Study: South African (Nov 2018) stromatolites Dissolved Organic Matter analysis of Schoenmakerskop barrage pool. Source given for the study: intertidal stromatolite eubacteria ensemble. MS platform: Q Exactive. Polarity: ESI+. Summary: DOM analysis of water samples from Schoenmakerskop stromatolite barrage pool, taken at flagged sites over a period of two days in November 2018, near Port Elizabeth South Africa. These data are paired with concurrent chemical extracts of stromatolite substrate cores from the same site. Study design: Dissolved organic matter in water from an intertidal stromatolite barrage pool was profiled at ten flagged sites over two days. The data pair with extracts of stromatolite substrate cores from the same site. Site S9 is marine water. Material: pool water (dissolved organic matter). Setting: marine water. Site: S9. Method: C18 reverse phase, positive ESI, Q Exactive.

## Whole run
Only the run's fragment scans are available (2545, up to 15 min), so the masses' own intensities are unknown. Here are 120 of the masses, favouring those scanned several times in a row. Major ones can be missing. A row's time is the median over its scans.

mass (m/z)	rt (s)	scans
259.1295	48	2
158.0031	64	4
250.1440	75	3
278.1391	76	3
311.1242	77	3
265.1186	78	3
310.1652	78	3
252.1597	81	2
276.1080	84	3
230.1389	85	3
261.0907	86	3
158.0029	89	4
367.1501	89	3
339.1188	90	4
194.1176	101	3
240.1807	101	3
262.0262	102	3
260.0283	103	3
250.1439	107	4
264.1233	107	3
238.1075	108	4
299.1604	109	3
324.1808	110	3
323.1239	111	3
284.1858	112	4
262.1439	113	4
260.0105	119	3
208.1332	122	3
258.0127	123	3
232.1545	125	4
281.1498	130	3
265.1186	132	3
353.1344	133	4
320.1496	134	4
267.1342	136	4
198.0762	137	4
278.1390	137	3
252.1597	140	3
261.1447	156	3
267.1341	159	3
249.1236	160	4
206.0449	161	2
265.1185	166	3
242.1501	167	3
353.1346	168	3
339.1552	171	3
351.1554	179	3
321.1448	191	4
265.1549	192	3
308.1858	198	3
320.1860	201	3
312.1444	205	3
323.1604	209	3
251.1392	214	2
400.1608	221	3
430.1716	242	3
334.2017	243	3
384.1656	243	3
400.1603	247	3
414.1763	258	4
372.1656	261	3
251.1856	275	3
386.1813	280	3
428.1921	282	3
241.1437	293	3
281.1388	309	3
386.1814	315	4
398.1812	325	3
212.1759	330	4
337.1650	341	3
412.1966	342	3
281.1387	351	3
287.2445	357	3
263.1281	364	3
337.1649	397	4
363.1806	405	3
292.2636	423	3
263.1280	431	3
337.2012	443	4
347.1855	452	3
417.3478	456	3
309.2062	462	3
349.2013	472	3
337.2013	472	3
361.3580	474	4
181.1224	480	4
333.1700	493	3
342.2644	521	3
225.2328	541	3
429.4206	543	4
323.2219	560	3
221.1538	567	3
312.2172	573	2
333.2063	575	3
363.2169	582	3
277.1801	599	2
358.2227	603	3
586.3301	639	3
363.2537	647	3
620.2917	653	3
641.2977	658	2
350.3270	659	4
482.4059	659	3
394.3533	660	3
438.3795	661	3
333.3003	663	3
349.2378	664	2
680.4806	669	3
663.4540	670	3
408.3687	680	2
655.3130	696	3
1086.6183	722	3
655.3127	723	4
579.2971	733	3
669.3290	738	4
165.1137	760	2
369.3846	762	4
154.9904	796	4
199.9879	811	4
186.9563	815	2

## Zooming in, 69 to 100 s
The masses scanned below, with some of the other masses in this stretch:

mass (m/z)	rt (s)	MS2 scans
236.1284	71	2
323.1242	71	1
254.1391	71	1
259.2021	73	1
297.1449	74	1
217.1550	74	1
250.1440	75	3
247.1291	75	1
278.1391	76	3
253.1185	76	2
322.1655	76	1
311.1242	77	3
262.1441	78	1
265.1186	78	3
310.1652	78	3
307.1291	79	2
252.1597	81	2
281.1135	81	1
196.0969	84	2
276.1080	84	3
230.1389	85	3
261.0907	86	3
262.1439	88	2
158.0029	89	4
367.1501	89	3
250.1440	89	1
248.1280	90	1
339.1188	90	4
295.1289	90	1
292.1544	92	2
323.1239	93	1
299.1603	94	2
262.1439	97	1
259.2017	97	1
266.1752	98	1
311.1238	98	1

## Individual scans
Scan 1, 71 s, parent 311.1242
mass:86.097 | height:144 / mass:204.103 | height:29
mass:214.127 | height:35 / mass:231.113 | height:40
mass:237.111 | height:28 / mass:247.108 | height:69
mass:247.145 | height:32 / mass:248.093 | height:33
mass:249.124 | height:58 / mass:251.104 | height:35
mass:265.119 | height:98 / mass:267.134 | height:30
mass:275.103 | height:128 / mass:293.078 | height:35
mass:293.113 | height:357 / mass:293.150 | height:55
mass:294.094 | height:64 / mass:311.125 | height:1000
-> C14H19N2O6+; most likely C14H18N2O6 as [M+H]+. No structure assigned. (p = 0.85).
Assigned peaks:
  311.125 = C14H19N2O6+ (precursor)
  293.113 = C14H17N2O5+
  275.103 = C14H15N2O4+
  267.134 = C13H19N2O4+
  265.119 = C13H17N2O4+
  249.124 = C13H17N2O3+
  248.093 = C13H14NO4+
  247.108 = C13H15N2O3+
  237.111 = C13H17O4+
  231.113 = C13H15N2O2+
  204.103 = C12H14NO2+
  86.097 = C5H12N+

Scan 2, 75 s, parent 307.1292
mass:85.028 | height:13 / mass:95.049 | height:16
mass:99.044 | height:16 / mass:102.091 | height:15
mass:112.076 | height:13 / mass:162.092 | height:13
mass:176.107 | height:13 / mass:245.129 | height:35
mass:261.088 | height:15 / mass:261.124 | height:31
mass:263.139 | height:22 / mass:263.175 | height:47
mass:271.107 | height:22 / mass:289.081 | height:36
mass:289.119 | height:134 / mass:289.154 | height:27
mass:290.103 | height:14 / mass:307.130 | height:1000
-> Composition C15H19N2O5+; not identified further. (p = 1.00).
Assigned peaks:
  307.130 = C15H19N2O5+ (precursor)
  290.103 = C15H16NO5+
  289.119 = C15H17N2O4+
  271.107 = C15H15N2O3+
  263.139 = C14H19N2O3+
  245.129 = C14H17N2O2+
  176.107 = C11H14NO+
  162.092 = C10H12NO+
  112.076 = C6H10NO+
  102.091 = C5H12NO+
  99.044 = C5H7O2+
  95.049 = C6H7O+
  85.028 = C4H5O2+

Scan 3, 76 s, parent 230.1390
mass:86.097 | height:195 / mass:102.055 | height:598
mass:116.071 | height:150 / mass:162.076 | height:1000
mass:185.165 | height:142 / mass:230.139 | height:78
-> C11H20NO4+; most likely C11H19NO4 as [M+H]+. No structure assigned. (p = 0.89).
Assigned peaks:
  230.139 = C11H20NO4+ (precursor)
  162.076 = C6H12NO4+
  116.071 = C5H10NO2+
  102.055 = C4H8NO2+
  86.097 = C5H12N+

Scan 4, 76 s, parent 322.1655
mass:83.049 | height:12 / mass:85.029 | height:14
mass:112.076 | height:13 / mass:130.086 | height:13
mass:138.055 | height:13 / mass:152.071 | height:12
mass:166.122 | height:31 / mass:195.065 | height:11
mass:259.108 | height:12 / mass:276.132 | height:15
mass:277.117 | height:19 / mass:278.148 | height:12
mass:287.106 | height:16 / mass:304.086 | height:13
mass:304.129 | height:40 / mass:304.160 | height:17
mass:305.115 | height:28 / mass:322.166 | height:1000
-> Fragments with one fitting formula: 166.122 C10H16NO+, 152.071 C8H10NO2+, 138.055 C7H8NO2+, 130.086 C6H12NO2+, 112.076 C6H10NO+, 85.029 C4H5O2+, 83.049 C5H7O+.

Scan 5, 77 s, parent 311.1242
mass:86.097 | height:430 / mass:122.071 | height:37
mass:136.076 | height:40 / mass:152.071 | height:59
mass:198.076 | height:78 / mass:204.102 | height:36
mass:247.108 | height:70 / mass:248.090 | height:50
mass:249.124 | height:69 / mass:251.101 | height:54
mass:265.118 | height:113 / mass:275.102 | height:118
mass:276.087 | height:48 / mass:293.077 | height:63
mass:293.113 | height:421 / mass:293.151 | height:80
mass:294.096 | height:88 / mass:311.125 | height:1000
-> C14H19N2O6+; most likely C14H18N2O6 as [M+H]+. No structure assigned. (p = 0.84).
Assigned peaks:
  311.125 = C14H19N2O6+ (precursor)
  293.113 = C14H17N2O5+
  276.087 = C14H14NO5+
  275.102 = C14H15N2O4+
  265.118 = C13H17N2O4+
  249.124 = C13H17N2O3+
  247.108 = C13H15N2O3+
  204.102 = C12H14NO2+
  198.076 = C9H12NO4+
  152.071 = C8H10NO2+
  136.076 = C8H10NO+
  86.097 = C5H12N+

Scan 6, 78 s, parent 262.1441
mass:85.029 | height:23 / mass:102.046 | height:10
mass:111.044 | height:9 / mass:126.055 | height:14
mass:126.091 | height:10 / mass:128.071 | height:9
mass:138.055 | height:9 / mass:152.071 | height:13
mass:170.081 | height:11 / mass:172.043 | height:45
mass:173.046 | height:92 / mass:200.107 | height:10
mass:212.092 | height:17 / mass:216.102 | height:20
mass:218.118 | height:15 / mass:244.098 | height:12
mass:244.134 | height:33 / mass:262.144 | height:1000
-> Composition C15H20NO3+; not identified further. (p = 0.99).
Assigned peaks:
  262.144 = C15H20NO3+ (precursor)
  218.118 = C13H16NO2+
  216.102 = C13H14NO2+
  200.107 = C13H14NO+
  173.046 = C10H7NO2+•
  170.081 = C8H12NO3+
  152.071 = C8H10NO2+
  138.055 = C7H8NO2+
  128.071 = C6H10NO2+
  126.091 = C7H12NO+
  126.055 = C6H8NO2+
  111.044 = C6H7O2+
  102.046 = C8H6+•
  85.029 = C4H5O2+

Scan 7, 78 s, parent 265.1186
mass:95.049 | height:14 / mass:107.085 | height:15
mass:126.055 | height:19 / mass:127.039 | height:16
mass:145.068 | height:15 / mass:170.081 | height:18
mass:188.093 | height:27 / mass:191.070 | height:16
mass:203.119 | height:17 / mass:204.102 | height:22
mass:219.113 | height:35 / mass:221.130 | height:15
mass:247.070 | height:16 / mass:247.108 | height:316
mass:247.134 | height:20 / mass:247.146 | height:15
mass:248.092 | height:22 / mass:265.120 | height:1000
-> Composition C13H17N2O4+; not identified further. (p = 1.00).
Assigned peaks:
  265.120 = C13H17N2O4+ (precursor)
  248.092 = C13H14NO4+
  247.108 = C13H15N2O3+
  219.113 = C12H15N2O2+
  204.102 = C12H14NO2+
  203.119 = C12H15N2O+
  191.070 = C11H11O3+
  188.093 = C8H14NO4+
  170.081 = C8H12NO3+
  127.039 = C6H7O3+
  126.055 = C6H8NO2+
  107.085 = C8H11+
  95.049 = C6H7O+

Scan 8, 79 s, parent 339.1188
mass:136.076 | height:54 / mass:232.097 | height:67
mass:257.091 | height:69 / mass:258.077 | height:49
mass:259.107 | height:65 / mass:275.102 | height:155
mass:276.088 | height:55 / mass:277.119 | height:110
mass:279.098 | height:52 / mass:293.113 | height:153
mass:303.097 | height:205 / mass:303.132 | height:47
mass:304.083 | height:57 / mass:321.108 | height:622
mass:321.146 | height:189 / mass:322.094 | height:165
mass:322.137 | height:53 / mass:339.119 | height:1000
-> C15H19N2O7+; most likely C15H18N2O7 as [M+H]+. No structure assigned. (p = 0.86).
Assigned peaks:
  339.119 = C15H19N2O7+ (precursor)
  321.108 = C15H17N2O6+
  303.097 = C15H15N2O5+
  293.113 = C14H17N2O5+
  279.098 = C13H15N2O5+
  277.119 = C14H17N2O4+
  276.088 = C14H14NO5+
  259.107 = C14H15N2O3+
  257.091 = C14H13N2O3+
  232.097 = C13H14NO3+
  136.076 = C8H10NO+

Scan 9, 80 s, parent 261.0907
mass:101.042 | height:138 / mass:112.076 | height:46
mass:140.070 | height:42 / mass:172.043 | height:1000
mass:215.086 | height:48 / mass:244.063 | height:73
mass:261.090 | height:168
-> C10H17N2O4S+; most likely C10H16N2O4S as [M+H]+. No structure assigned. (p = 0.92). Likely class: Carboxylic acids and derivatives.
Assigned peaks:
  261.090 = C10H17N2O4S+ (precursor)
  244.063 = C10H14NO4S+
  215.086 = C9H15N2O2S+
  172.043 = C7H10NO2S+
  140.070 = C7H10NO2+
  112.076 = C6H10NO+
  101.042 = C5H9S+

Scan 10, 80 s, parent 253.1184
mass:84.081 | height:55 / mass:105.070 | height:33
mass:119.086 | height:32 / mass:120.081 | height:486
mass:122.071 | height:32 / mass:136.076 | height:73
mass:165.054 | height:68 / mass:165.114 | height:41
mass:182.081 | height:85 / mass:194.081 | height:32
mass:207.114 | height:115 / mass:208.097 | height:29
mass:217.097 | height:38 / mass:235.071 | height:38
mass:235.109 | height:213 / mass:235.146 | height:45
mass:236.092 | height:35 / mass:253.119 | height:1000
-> C12H17N2O4+; most likely C12H16N2O4 as [M+H]+. No structure assigned. (p = 0.85).
Candidates for C12H16N2O4 [M+H]+, with the chance of each:
  H-Beta-Ala-Tyr-OH, NCCC(=O)NC(Cc1ccc(O)cc1)C(=O)O: 0.06
  CC(N)C(=O)NC(Cc1ccc(O)cc1)C(=O)O: 0.06
  H-Phe-Ser-OH, NC(Cc1ccccc1)C(=O)NC(CO)C(=O)O: 0.04
  other: 0.84
Assigned peaks:
  253.119 = C12H17N2O4+ (precursor)
  236.092 = C12H14NO4+
  235.109 = C12H15N2O3+
  217.097 = C12H13N2O2+
  208.097 = C11H14NO3+
  194.081 = C10H12NO3+
  182.081 = C9H12NO3+
  165.054 = C9H9O3+
  136.076 = C8H10NO+
  120.081 = C8H10N+
  119.086 = C9H11+
  105.070 = C8H9+
  84.081 = C5H10N+

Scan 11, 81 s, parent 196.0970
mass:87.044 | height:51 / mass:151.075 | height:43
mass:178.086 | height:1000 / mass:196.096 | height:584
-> Composition C10H14NO3+; not identified further. (p = 1.00).
Assigned peaks:
  196.096 = C10H14NO3+ (precursor)
  178.086 = C10H12NO2+
  151.075 = C9H11O2+
  87.044 = C4H7O2+

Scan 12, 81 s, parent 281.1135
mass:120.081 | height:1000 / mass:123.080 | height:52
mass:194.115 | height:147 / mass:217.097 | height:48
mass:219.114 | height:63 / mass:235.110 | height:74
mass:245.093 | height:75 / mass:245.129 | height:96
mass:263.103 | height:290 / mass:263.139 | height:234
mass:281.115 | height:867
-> C13H17N2O5+; most likely C13H16N2O5 as [M+H]+. No structure assigned. (p = 0.85).
Assigned peaks:
  281.115 = C13H17N2O5+ (precursor)
  263.103 = C13H15N2O4+
  245.093 = C13H13N2O3+
  217.097 = C12H13N2O2+
  123.080 = C8H11O+
  120.081 = C8H10N+

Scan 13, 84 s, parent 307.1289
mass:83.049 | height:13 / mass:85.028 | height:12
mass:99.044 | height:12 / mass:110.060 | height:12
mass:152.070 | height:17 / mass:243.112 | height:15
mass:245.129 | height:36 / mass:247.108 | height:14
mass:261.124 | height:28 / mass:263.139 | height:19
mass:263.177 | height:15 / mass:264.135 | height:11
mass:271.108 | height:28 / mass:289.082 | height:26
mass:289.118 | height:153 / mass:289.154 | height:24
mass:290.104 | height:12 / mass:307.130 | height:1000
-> Composition C15H19N2O5+; not identified further. Possibly formed in the source. (p = 1.00).
Assigned peaks:
  307.130 = C15H19N2O5+ (precursor)
  289.118 = C15H17N2O4+
  271.108 = C15H15N2O3+
  263.139 = C14H19N2O3+
  261.124 = C14H17N2O3+
  247.108 = C13H15N2O3+
  245.129 = C14H17N2O2+
  243.112 = C14H15N2O2+
  152.070 = C8H10NO2+
  110.060 = C6H8NO+
  99.044 = C5H7O2+
  85.028 = C4H5O2+
  83.049 = C5H7O+

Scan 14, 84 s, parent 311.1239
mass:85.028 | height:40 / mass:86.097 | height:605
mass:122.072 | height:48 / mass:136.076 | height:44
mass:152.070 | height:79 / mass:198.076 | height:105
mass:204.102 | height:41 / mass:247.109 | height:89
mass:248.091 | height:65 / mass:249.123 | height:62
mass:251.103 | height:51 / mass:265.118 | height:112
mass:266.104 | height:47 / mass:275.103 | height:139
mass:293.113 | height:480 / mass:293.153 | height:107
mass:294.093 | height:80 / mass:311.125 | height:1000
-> C14H19N2O6+; most likely C14H18N2O6 as [M+H]+. No structure assigned. (p = 0.82).
Assigned peaks:
  311.125 = C14H19N2O6+ (precursor)
  293.113 = C14H17N2O5+
  275.103 = C14H15N2O4+
  265.118 = C13H17N2O4+
  251.103 = C12H15N2O4+
  249.123 = C13H17N2O3+
  248.091 = C13H14NO4+
  204.102 = C12H14NO2+
  198.076 = C9H12NO4+
  152.070 = C8H10NO2+
  136.076 = C8H10NO+
  86.097 = C5H12N+
  85.028 = C4H5O2+

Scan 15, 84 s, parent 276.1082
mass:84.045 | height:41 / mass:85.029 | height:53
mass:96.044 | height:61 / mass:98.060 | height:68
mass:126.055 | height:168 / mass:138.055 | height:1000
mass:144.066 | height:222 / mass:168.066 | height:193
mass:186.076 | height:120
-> Composition C11H18NO7+; not identified further. (p = 1.00). Likely class: Organooxygen compounds.
Assigned peaks:
  186.076 = C8H12NO4+
  168.066 = C8H10NO3+
  144.066 = C6H10NO3+
  138.055 = C7H8NO2+
  126.055 = C6H8NO2+
  98.060 = C5H8NO+
  96.044 = C5H6NO+
  85.029 = C4H5O2+
  84.045 = C4H6NO+

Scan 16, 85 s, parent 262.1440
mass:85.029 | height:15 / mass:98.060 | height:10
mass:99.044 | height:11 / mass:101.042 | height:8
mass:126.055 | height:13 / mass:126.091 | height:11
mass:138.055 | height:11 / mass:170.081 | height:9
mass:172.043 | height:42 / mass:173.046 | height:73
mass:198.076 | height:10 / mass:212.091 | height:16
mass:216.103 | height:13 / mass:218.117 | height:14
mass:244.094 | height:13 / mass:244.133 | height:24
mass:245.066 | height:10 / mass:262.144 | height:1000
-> Composition C15H20NO3+; not identified further. (p = 0.99).
Assigned peaks:
  262.144 = C15H20NO3+ (precursor)
  244.133 = C15H18NO2+
  218.117 = C13H16NO2+
  216.103 = C13H14NO2+
  173.046 = C10H7NO2+•
  170.081 = C8H12NO3+
  138.055 = C7H8NO2+
  126.091 = C7H12NO+
  126.055 = C6H8NO2+
  99.044 = C5H7O2+
  98.060 = C5H8NO+
  85.029 = C4H5O2+

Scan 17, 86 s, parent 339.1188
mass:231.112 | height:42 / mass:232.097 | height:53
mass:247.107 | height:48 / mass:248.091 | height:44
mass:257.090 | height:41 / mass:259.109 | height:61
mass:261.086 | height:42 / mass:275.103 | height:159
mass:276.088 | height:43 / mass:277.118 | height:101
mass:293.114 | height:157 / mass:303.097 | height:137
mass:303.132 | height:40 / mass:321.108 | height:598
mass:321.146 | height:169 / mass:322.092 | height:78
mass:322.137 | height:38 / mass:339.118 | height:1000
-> C15H19N2O7+; most likely C15H18N2O7 as [M+H]+. No structure assigned. (p = 0.86).
Assigned peaks:
  339.118 = C15H19N2O7+ (precursor)
  322.092 = C15H16NO7+
  321.108 = C15H17N2O6+
  303.097 = C15H15N2O5+
  293.114 = C14H17N2O5+
  277.118 = C14H17N2O4+
  276.088 = C14H14NO5+
  275.103 = C14H15N2O4+
  248.091 = C13H14NO4+
  247.107 = C13H15N2O3+
  232.097 = C13H14NO3+
  231.112 = C13H15N2O2+

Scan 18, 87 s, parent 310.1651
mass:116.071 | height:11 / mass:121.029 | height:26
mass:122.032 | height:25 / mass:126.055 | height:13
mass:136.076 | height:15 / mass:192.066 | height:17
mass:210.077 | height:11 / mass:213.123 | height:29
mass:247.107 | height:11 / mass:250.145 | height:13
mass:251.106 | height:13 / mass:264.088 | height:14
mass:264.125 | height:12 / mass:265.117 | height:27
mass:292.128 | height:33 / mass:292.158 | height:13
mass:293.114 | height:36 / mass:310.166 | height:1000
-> Composition C16H24NO5+; not identified further. This ion alone may not settle the call.

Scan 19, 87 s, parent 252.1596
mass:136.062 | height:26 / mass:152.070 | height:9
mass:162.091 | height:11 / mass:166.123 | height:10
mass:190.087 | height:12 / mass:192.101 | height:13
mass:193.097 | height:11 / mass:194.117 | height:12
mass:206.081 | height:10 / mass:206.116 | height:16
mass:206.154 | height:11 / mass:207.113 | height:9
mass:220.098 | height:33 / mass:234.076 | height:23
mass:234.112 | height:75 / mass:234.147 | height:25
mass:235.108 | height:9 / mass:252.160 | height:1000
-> Best ion formula, uncertain: C14H22NO3+.

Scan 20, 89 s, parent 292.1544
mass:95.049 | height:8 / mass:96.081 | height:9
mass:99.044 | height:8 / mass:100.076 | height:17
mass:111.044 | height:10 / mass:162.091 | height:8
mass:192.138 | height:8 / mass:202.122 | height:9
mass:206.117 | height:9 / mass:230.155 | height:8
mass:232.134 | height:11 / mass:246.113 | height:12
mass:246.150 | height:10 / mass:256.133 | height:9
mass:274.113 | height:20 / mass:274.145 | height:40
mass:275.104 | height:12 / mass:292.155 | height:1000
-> C16H22NO4+; most likely C16H21NO4 as [M+H]+. No structure assigned. (p = 0.71).
Candidates for C16H21NO4 [M+H]+, with the chance of each:
  O=C1CC2CC3C(=O)C4(O)N5CCCC13C4(C2)C(O)CC5: 0.07
  O=C1C=C2C(O)(CCCN3CCC4=CCC(O)CC423)CO1: 0.04
  other: 0.89
Assigned peaks:
  292.155 = C16H22NO4+ (precursor)
  256.133 = C16H18NO2+
  246.113 = C14H16NO3+
  232.134 = C14H18NO2+
  230.155 = C15H20NO+
  206.117 = C12H16NO2+
  202.122 = C13H16NO+
  192.138 = C12H18NO+
  162.091 = C10H12NO+
  111.044 = C6H7O2+
  100.076 = C5H10NO+
  99.044 = C5H7O2+
  96.081 = C6H10N+
  95.049 = C6H7O+

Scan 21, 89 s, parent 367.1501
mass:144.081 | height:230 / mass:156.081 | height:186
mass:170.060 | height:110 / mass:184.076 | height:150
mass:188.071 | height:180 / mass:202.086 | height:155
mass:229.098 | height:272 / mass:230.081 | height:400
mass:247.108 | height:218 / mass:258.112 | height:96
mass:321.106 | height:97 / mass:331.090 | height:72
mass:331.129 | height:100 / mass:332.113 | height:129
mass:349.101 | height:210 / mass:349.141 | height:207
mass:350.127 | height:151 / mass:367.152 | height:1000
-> Precursor loses H2O + NH3 to 332.113, 2 H2O to 331.129. Formula candidates: C17H23N2O7+ 0.91. Top candidate: [M+H]+ of C17H22N2O7. Under C17H23N2O7+: fragment formulas: 349.141 C17H21N2O6+, 332.113 C17H18NO6+, 331.129 C17H19N2O5+, 258.112 C15H16NO3+, 247.108 C13H15N2O3+, 230.081 C13H12NO3+, 229.098 C13H13N2O2+, 202.086 C12H12NO2+, 188.071 C11H10NO2+, 184.076 C12H10NO+, 170.060 C11H8NO+, 156.081 C11H10N+, 144.081 C10H10N+.

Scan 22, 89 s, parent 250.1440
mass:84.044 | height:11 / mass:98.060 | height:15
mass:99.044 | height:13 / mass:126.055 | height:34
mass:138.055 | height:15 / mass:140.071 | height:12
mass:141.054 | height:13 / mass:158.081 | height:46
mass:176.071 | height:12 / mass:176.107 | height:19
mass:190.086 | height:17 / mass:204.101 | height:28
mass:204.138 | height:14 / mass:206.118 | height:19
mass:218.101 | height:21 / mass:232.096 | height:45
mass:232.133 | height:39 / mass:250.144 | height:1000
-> Composition C14H20NO3+; not identified further. (p = 1.00).
Assigned peaks:
  250.144 = C14H20NO3+ (precursor)
  232.133 = C14H18NO2+
  206.118 = C12H16NO2+
  204.138 = C13H18NO+
  204.101 = C12H14NO2+
  190.086 = C11H12NO2+
  176.107 = C11H14NO+
  176.071 = C10H10NO2+
  158.081 = C7H12NO3+
  141.054 = C7H9O3+
  140.071 = C7H10NO2+
  138.055 = C7H8NO2+
  126.055 = C6H8NO2+
  99.044 = C5H7O2+
  98.060 = C5H8NO+
  84.044 = C4H6NO+

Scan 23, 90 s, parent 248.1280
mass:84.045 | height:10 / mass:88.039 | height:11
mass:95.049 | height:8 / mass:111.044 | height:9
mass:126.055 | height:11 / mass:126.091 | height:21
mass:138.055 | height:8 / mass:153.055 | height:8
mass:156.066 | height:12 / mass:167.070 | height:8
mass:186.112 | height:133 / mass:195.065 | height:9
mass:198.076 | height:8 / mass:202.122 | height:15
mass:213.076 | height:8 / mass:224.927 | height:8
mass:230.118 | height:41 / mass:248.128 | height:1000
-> Composition C14H18NO3+; not identified further.

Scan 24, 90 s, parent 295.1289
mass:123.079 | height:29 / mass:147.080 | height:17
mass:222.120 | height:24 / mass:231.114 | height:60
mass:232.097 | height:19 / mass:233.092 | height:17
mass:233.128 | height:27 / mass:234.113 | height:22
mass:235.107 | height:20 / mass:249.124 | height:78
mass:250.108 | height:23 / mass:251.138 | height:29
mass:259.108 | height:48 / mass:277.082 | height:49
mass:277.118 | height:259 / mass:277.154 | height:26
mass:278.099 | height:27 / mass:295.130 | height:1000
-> Composition C14H19N2O5+; not identified further. (p = 1.00).
Assigned peaks:
  295.130 = C14H19N2O5+ (precursor)
  277.118 = C14H17N2O4+
  259.108 = C14H15N2O3+
  251.138 = C13H19N2O3+
  249.124 = C13H17N2O3+
  235.107 = C12H15N2O3+
  234.113 = C13H16NO3+
  233.128 = C13H17N2O2+
  233.092 = C12H13N2O3+
  232.097 = C13H14NO3+
  147.080 = C10H11O+

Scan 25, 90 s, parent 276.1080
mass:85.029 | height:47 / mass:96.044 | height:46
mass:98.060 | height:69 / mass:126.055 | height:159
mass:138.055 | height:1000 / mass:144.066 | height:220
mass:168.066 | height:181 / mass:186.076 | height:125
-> Composition C11H18NO7+; not identified further. (p = 1.00). Likely class: Organooxygen compounds.
Assigned peaks:
  186.076 = C8H12NO4+
  168.066 = C8H10NO3+
  144.066 = C6H10NO3+
  138.055 = C7H8NO2+
  126.055 = C6H8NO2+
  98.060 = C5H8NO+
  96.044 = C5H6NO+
  85.029 = C4H5O2+

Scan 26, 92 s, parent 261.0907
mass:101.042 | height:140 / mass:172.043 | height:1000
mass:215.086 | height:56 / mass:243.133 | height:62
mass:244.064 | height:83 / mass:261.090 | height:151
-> C10H17N2O4S+; most likely C10H16N2O4S as [M+H]+. No structure assigned. (p = 0.91). Likely class: Carboxylic acids and derivatives.
Assigned peaks:
  261.090 = C10H17N2O4S+ (precursor)
  244.064 = C10H14NO4S+
  215.086 = C9H15N2O2S+
  172.043 = C7H10NO2S+
  101.042 = C5H9S+

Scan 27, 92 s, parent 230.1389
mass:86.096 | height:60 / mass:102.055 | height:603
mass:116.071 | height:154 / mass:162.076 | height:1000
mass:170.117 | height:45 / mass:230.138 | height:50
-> Composition C11H20NO4+; not identified further. (p = 1.00).
Assigned peaks:
  230.138 = C11H20NO4+ (precursor)
  170.117 = C9H16NO2+
  162.076 = C6H12NO4+
  116.071 = C5H10NO2+
  102.055 = C4H8NO2+
  86.096 = C5H12N+

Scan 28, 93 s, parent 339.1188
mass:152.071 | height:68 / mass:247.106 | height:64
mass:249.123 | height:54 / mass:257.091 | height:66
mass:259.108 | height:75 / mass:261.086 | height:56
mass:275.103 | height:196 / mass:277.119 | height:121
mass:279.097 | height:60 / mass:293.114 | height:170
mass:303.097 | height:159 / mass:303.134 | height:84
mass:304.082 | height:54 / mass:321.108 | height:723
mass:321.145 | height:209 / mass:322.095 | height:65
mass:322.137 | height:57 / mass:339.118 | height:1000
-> C15H19N2O7+; most likely C15H18N2O7 as [M+H]+. No structure assigned. (p = 0.87).
Assigned peaks:
  339.118 = C15H19N2O7+ (precursor)
  321.108 = C15H17N2O6+
  304.082 = C15H14NO6+
  303.097 = C15H15N2O5+
  293.114 = C14H17N2O5+
  279.097 = C13H15N2O5+
  277.119 = C14H17N2O4+
  275.103 = C14H15N2O4+
  261.086 = C13H13N2O4+
  259.108 = C14H15N2O3+
  249.123 = C13H17N2O3+
  152.071 = C8H10NO2+

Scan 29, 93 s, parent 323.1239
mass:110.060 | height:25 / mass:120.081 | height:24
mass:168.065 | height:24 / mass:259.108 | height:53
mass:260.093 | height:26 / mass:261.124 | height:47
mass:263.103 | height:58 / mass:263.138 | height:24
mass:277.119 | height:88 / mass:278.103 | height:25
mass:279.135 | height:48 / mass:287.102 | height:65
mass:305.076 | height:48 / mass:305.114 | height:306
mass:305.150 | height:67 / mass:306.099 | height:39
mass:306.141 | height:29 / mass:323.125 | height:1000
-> Composition C15H19N2O6+; not identified further. (p = 0.99).
Assigned peaks:
  323.125 = C15H19N2O6+ (precursor)
  305.114 = C15H17N2O5+
  287.102 = C15H15N2O4+
  279.135 = C14H19N2O4+
  278.103 = C14H16NO5+
  277.119 = C14H17N2O4+
  263.103 = C13H15N2O4+
  261.124 = C14H17N2O3+
  260.093 = C14H14NO4+
  259.108 = C14H15N2O3+
  168.065 = C8H10NO3+
  120.081 = C8H10N+
  110.060 = C6H8NO+

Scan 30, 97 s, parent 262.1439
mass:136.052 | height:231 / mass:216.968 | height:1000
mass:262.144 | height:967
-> Composition C15H20NO3+; not identified further. This scan alone may not settle the call.

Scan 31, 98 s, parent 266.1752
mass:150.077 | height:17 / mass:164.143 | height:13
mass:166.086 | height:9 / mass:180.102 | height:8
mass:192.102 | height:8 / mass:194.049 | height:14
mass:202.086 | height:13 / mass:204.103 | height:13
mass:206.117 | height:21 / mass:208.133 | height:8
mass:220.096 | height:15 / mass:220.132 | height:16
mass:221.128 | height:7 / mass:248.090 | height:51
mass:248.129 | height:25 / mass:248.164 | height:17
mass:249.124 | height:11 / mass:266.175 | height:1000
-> Best ion formula, uncertain: C15H24NO3+.

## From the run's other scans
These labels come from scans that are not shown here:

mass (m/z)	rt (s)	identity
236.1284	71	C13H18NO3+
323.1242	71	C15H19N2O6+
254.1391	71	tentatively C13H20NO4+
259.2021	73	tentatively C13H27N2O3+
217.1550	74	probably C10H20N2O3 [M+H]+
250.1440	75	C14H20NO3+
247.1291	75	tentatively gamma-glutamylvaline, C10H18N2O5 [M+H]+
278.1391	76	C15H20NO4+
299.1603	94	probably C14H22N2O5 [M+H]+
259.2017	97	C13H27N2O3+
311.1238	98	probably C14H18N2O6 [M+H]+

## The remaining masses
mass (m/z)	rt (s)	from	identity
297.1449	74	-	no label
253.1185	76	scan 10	probably C12H16N2O4 [M+H]+
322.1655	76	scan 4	no label
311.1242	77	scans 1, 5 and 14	probably C14H18N2O6 [M+H]+
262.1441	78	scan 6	C15H20NO3+
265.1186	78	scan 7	C13H17N2O4+
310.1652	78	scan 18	probably C16H24NO5+
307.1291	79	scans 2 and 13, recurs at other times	C15H19N2O5+ (perhaps background, or a peak's tail)
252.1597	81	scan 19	tentatively C14H22NO3+
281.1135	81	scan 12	probably C13H16N2O5 [M+H]+
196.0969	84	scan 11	C10H14NO3+
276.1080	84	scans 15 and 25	C11H18NO7+
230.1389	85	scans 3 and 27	probably C11H19NO4 [M+H]+
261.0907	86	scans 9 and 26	probably C10H16N2O4S [M+H]+
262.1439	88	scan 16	C15H20NO3+
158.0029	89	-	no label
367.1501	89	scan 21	no label
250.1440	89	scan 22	C14H20NO3+
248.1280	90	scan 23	probably C14H18NO3+
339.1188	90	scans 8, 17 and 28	probably C15H18N2O7 [M+H]+
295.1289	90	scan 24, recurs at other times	C14H19N2O5+ (perhaps background, or a peak's tail)
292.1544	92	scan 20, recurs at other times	probably C16H21NO4 [M+H]+ (perhaps background, or a peak's tail)
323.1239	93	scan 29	C15H19N2O6+
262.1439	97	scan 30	probably C15H20NO3+
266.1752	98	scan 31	tentatively C15H24NO3+